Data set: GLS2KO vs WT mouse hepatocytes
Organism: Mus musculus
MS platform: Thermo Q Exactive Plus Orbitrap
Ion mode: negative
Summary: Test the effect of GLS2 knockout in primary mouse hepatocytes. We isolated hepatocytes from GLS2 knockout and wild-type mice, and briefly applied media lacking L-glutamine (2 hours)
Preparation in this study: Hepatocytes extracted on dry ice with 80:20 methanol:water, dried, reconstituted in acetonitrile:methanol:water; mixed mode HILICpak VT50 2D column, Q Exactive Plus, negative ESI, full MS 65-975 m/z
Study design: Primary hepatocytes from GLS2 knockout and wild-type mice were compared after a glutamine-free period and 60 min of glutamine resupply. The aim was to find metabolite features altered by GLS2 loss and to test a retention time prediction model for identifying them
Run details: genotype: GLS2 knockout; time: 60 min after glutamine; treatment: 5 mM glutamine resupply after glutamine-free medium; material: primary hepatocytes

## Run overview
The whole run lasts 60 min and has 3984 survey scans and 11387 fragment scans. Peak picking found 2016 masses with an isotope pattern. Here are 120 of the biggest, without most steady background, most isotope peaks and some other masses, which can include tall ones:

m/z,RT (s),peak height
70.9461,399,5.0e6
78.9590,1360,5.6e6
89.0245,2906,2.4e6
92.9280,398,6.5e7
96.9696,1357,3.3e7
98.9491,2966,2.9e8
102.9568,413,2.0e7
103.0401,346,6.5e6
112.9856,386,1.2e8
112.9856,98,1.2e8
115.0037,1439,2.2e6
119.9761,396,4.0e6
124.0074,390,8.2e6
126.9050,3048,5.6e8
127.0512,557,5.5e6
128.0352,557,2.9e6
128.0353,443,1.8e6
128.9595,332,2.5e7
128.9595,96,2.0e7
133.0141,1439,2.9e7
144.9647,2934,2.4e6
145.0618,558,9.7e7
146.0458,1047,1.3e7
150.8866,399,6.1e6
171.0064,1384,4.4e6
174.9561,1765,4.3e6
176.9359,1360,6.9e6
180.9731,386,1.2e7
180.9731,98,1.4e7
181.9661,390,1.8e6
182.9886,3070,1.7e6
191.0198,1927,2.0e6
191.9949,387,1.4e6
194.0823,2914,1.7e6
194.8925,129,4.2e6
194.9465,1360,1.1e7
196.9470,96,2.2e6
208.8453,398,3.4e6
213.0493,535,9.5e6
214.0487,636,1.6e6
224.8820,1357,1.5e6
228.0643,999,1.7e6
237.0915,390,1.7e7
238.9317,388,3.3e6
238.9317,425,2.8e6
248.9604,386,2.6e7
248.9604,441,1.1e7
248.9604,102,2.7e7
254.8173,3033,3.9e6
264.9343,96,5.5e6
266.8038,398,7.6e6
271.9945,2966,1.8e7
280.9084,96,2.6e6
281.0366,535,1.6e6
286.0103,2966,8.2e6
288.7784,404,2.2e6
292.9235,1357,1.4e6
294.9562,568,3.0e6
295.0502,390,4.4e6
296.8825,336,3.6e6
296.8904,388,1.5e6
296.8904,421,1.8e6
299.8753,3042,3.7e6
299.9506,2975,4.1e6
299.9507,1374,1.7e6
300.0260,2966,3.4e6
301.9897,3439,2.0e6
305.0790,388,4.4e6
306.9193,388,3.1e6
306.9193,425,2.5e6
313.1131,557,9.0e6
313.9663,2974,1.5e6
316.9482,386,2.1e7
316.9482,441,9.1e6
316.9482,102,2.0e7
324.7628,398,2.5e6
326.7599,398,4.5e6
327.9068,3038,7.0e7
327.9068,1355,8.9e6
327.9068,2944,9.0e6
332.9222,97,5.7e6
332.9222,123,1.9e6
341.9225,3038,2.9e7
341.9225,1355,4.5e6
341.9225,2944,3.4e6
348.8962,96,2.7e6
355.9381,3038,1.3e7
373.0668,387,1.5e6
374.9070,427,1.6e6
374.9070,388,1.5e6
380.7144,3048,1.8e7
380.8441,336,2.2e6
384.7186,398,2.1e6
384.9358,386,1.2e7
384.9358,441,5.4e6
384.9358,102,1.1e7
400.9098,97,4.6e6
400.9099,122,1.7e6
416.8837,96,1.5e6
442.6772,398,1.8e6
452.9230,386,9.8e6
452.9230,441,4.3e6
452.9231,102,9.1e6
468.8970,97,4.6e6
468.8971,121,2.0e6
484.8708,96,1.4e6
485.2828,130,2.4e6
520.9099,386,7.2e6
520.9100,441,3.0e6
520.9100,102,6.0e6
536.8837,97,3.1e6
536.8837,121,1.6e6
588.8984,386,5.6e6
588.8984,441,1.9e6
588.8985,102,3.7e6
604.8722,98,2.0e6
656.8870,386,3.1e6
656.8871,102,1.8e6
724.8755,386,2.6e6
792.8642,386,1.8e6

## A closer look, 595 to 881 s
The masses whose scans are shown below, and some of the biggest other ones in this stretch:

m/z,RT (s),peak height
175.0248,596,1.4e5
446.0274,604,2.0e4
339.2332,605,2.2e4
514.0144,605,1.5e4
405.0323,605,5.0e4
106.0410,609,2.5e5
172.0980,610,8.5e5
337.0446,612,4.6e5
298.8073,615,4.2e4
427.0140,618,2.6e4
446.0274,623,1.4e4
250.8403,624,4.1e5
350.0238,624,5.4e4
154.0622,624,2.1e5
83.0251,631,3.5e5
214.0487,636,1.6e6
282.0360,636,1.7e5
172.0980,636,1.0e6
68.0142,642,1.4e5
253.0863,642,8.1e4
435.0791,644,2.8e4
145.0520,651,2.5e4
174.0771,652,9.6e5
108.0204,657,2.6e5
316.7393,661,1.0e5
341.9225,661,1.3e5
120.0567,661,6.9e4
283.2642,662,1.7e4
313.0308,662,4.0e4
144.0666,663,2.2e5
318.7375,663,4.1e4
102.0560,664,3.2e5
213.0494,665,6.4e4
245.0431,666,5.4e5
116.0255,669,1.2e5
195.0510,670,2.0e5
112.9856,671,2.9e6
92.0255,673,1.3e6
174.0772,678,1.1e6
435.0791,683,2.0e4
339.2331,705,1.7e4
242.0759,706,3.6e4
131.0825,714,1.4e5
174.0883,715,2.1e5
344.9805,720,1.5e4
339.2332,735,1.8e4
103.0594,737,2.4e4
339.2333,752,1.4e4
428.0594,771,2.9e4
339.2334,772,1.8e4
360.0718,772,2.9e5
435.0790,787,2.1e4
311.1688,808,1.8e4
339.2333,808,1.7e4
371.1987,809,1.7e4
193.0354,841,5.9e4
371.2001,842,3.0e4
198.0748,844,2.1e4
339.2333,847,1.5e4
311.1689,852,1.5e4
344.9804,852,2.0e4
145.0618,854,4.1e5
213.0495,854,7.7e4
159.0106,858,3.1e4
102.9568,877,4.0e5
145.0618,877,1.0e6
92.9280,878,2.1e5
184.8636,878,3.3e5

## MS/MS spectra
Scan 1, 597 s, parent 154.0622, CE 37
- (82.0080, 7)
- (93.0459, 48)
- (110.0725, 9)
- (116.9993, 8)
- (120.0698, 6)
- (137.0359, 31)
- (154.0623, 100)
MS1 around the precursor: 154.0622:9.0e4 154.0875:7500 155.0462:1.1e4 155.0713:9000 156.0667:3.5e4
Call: Likely histidine, NC(Cc1c[nH]cn1)C(=O)O or a close isomer (C6H9N3O2, [M-H]-). Likely class: Carboxylic acids and derivatives.
Ranked candidates for C6H9N3O2 [M-H]-: histidine, NC(Cc1c[nH]cn1)C(=O)O, p=0.37; NC(Cc1cn2n1C2)C(=O)O, p=0.10; something else, p=0.53
Annotated peaks: m/z 93.0459 C5H5N2- loss of CH3NO2; m/z 110.0725 C5H8N3- loss of CO2; m/z 137.0359 C6H5N2O2- loss of NH3; m/z 154.0623 C6H8N3O2- (precursor)

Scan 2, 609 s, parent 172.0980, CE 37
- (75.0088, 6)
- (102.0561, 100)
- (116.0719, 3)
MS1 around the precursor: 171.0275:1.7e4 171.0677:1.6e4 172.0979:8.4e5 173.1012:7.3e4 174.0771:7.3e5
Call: C8H14NO3-; most likely C8H15NO3 as [M-H]-. No structure assigned.
Annotated peaks: m/z 75.0088 C2H3O3- loss of C6H11N; m/z 102.0561 C4H8NO2- loss of C4H6O

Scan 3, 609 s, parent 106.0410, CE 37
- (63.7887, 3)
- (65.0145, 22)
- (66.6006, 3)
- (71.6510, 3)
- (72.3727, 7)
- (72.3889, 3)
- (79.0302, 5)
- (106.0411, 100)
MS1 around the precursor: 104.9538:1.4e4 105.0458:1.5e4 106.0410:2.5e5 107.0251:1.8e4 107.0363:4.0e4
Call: Ion formula C5H4N3-; adduct and structure open.
Annotated peaks: m/z 65.0145 C3HN2- loss of C2H3N; m/z 79.0302 C4H3N2- loss of HCN; m/z 106.0411 C5H4N3- (precursor)

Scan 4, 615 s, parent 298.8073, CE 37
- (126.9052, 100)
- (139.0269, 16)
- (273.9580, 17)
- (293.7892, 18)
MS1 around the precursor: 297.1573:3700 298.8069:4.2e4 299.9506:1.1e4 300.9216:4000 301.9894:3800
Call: Reads as inorganic or metal-containing ion.

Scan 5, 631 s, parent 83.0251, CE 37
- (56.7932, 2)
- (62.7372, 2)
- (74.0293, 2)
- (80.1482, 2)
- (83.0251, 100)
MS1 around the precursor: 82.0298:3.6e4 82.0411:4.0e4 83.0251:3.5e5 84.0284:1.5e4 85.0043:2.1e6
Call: Ion formula C3H3N2O-; adduct and structure open. A better scan would help confirm this.

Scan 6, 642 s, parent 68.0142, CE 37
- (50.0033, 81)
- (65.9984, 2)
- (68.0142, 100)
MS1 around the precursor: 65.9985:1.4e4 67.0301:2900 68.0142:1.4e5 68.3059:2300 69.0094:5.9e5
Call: Ion formula C3H2NO-; adduct and structure open. Possibly formed in the source.
Annotated peaks: m/z 50.0033 C3N- loss of H2O; m/z 68.0142 C3H2NO- (precursor)

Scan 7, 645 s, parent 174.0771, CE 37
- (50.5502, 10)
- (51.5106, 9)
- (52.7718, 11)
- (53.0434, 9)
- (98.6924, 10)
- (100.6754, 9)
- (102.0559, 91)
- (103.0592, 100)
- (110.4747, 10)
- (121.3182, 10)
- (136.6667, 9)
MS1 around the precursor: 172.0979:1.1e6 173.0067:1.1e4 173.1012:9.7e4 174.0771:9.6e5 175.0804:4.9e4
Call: C7H12NO4-; most likely C7H13NO4 as [M-H]-. No structure assigned. Some main peaks are unassigned, so the spectrum may be mixed.

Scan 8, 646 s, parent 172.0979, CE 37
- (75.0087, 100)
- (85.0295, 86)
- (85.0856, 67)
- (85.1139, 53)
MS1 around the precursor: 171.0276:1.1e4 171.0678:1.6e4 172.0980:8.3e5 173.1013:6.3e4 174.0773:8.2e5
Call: C8H14NO3-; most likely C8H15NO3 as [M-H]-. No structure assigned.
Annotated peaks: m/z 75.0087 C2H3O3- loss of C6H11N; m/z 85.0295 C4H5O2- loss of C4H9NO

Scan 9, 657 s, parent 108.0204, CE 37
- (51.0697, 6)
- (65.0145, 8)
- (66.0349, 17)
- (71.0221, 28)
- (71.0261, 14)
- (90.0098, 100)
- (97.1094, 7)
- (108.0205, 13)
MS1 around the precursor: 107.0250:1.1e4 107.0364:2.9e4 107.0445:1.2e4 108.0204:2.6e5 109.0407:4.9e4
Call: Losses from the precursor: H2O to 90.0098.

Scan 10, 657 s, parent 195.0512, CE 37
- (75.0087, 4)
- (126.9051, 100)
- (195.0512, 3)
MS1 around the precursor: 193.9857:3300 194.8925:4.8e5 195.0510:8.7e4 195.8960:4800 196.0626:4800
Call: Ion formula C6H11O7-; adduct and structure open. Some main peaks are unassigned, so the spectrum may be mixed. The spectrum may be mixed.

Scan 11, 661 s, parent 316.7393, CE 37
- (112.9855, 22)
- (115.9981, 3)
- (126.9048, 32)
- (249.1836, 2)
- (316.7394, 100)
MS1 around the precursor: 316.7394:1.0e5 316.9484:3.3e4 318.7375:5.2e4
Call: Reads as inorganic or metal-containing ion.

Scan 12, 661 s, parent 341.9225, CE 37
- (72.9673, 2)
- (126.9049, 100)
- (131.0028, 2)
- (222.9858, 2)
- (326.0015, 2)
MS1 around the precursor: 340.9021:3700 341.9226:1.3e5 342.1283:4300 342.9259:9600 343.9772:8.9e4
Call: Reads as inorganic or metal-containing ion.

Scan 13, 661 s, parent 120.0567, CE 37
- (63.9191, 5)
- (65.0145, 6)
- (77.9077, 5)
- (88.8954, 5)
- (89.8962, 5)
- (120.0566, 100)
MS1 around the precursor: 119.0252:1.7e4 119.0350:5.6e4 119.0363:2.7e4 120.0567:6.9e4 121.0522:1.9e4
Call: Ion formula probably C6H6N3-.

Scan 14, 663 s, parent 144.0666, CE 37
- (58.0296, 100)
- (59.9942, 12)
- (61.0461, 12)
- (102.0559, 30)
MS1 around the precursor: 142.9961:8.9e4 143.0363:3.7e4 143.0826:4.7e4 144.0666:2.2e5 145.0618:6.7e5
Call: C6H10NO3-; most likely C6H11NO3 as [M-H]-. No structure assigned.
Ranked candidates for C6H11NO3 [M-H]-: 2-acetamidobutanoic acid, CCC(NC(C)=O)C(=O)O, p=0.13; 4-acetamidobutanoate, CC(=O)NCCCC(=O)O, p=0.10; something else, p=0.77
Annotated peaks: m/z 58.0296 C2H4NO- loss of C4H6O2; m/z 102.0559 C4H8NO2- loss of C2H2O

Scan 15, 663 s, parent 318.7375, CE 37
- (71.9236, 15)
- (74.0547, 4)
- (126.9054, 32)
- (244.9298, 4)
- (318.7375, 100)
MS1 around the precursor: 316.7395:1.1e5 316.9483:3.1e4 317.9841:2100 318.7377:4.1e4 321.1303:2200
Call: Reads as inorganic or metal-containing ion.

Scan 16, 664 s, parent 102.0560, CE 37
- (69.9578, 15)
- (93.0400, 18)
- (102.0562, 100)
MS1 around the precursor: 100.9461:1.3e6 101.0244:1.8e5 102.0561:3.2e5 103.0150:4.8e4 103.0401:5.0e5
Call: Ion formula probably C4H8NO2-. Possibly formed in the source.

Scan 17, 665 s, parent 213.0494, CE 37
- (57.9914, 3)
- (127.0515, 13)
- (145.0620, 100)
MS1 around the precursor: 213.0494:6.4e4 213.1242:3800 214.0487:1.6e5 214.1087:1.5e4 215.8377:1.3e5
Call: Tentatively Glutamine, NC(=O)CCC(N)C(=O)O (C5H10N2O3, [M-H+HCOONa]-). This ion alone may not settle the call.
Annotated peaks: m/z 127.0515 C5H7N2O2- loss of CH3NaO3; m/z 145.0620 C5H9N2O3- loss of CHNaO2

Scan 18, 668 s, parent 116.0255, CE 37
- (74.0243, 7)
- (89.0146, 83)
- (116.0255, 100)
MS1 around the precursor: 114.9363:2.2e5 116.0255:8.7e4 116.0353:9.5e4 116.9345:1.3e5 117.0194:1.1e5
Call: C6H2N3-; most likely C6H3N3 as [M-H]-. No structure assigned. The spectrum may be mixed.
Ranked candidates for C6H3N3 [M-H]-: prop-1-ene-1,1,3-tricarbonitrile, N#CCC=C(C#N)C#N, p=0.10; 1H-pyrrole-3,4-dicarbonitrile, N#Cc1c[nH]cc1C#N, p=0.04; 1H-pyrrole-2,3-dicarbonitrile, N#Cc1cc[nH]c1C#N, p=0.03; something else, p=0.83

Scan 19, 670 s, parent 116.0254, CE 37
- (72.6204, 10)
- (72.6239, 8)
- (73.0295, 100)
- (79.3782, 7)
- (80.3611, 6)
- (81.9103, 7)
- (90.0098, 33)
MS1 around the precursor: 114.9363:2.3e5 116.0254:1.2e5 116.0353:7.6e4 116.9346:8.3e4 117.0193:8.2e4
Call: Ion formula C6H2N3-; adduct and structure open. A better scan would help confirm this. Some main peaks are unassigned, so the spectrum may be mixed.

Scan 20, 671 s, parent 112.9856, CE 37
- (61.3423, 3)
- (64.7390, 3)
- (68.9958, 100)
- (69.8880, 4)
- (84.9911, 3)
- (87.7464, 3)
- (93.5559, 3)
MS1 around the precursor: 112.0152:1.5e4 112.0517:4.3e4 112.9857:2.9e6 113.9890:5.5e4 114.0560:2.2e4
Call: Ion formula C2F3O2-; adduct and structure open. Possibly formed in the source.
Annotated peaks: m/z 68.9958 CF3- loss of CO2

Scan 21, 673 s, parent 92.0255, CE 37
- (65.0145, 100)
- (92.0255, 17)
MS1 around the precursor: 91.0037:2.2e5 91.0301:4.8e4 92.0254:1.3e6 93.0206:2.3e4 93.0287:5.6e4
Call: Ion formula C4H2N3-; adduct and structure open. Possibly formed in the source.
Annotated peaks: m/z 65.0145 C3HN2- loss of HCN; m/z 92.0255 C4H2N3- (precursor)

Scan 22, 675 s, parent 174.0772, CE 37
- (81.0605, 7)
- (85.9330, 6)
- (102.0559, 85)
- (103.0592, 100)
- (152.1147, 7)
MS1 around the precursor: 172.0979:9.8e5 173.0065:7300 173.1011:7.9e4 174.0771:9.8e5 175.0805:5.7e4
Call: C7H12NO4-; most likely C7H13NO4 as [M-H]-. No structure assigned. Some main peaks are unassigned, so the spectrum may be mixed.

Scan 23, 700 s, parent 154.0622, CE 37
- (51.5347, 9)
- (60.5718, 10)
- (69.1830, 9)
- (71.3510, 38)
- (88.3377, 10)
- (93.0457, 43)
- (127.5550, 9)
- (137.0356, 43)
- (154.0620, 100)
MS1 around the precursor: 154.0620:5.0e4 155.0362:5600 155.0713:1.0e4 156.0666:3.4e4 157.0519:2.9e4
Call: Likely histidine, NC(Cc1c[nH]cn1)C(=O)O or a close isomer (C6H9N3O2, [M-H]-).
Ranked candidates for C6H9N3O2 [M-H]-: histidine, NC(Cc1c[nH]cn1)C(=O)O, p=0.38; NC(Cc1cn2n1C2)C(=O)O, p=0.10; something else, p=0.52
Annotated peaks: m/z 93.0457 C5H5N2- loss of CH3NO2; m/z 137.0356 C6H5N2O2- loss of NH3; m/z 154.0620 C6H8N3O2- (precursor)

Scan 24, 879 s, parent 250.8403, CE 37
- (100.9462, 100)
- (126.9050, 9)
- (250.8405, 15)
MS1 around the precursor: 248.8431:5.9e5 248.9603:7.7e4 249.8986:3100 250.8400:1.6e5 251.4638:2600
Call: Reads as inorganic or metal-containing ion.

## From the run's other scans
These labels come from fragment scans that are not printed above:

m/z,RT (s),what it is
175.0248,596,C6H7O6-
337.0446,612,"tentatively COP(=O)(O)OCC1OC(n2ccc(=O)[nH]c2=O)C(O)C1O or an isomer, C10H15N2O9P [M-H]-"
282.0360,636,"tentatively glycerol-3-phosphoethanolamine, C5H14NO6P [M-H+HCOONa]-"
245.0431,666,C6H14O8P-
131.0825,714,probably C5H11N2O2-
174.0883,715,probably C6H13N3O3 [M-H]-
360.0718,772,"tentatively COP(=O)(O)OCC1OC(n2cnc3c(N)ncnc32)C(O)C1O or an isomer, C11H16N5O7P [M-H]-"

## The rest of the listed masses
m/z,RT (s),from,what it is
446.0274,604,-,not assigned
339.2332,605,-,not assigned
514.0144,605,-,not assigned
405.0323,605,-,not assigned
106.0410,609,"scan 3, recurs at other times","C5H4N3- (perhaps background, or a peak's tail)"
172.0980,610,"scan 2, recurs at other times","probably C8H15NO3 [M-H]- (perhaps background, or a peak's tail)"
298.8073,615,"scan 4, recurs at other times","probably an inorganic or metal-containing ion (perhaps background, or a peak's tail)"
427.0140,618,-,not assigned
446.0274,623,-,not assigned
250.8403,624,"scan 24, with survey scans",probably an isotope peak of 248.8433
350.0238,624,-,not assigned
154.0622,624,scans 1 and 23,"likely histidine or an isomer, C6H9N3O2 [M-H]-"
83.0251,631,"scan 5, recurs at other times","probably C3H3N2O- (perhaps background, or a peak's tail)"
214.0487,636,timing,probably [M-H]- of the molecule that gives 282.0360 (tentatively glycerol-3-phosphoethanolamine)
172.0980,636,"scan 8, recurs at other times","probably C8H15NO3 [M-H]- (perhaps background, or a peak's tail)"
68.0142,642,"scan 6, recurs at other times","probably C3H2NO- (perhaps background, or a peak's tail)"
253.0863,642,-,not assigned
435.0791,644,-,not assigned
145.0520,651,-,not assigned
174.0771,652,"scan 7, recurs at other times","probably C7H13NO4 [M-H]- (the spectrum may be mixed) (perhaps background, or a peak's tail)"
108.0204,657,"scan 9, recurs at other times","not assigned (perhaps background, or a peak's tail)"
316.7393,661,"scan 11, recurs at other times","probably an inorganic or metal-containing ion (perhaps background, or a peak's tail)"
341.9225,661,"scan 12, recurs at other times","probably an inorganic or metal-containing ion (perhaps background, or a peak's tail)"
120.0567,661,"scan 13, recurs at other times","tentatively C6H6N3- (perhaps background, or a peak's tail)"
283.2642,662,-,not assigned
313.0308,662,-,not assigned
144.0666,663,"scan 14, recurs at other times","probably C6H11NO3 [M-H]- (perhaps background, or a peak's tail)"
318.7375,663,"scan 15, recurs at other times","probably an inorganic or metal-containing ion (perhaps background, or a peak's tail)"
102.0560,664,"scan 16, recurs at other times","tentatively C4H8NO2- (perhaps background, or a peak's tail)"
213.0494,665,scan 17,"tentatively Glutamine, C5H10N2O3 [M-H+HCOONa]-"
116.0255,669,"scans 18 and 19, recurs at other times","probably C6H3N3 [M-H]- (the spectrum may be mixed) (perhaps background, or a peak's tail)"
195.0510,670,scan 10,probably C6H11O7- (the spectrum may be mixed)
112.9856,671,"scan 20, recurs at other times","C2F3O2- (perhaps background, or a peak's tail)"
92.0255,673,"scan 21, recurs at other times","C4H2N3- (perhaps background, or a peak's tail)"
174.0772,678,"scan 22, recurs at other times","probably C7H13NO4 [M-H]- (the spectrum may be mixed) (perhaps background, or a peak's tail)"
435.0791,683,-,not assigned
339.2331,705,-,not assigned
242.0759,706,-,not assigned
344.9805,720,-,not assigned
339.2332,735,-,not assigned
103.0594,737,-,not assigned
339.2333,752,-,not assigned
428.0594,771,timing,probably [M-H+HCOONa]- of the molecule that gives 360.0718 (tentatively COP(=O)(O)OCC1OC(n2cnc3c(N)ncnc32)C(O)C1O or an isomer)
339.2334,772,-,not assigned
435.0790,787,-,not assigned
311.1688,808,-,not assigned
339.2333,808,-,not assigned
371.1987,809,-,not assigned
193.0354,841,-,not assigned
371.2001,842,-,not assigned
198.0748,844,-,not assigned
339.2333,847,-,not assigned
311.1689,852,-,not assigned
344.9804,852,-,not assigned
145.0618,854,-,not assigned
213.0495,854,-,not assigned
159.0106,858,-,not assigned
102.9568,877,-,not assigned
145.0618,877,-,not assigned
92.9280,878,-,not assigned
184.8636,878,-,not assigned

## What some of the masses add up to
- At 636 s, 2 masses probably come from one molecule, tentatively glycerol-3-phosphoethanolamine (C5H14NO6P): 282.0360 [M-H+HCOONa]- and 214.0487 [M-H]-.
- At 772 s, 2 masses probably come from one molecule, tentatively COP(=O)(O)OCC1OC(n2cnc3c(N)ncnc32)C(O)C1O or an isomer (C11H16N5O7P): 360.0718 [M-H]- and 428.0594 [M-H+HCOONa]-.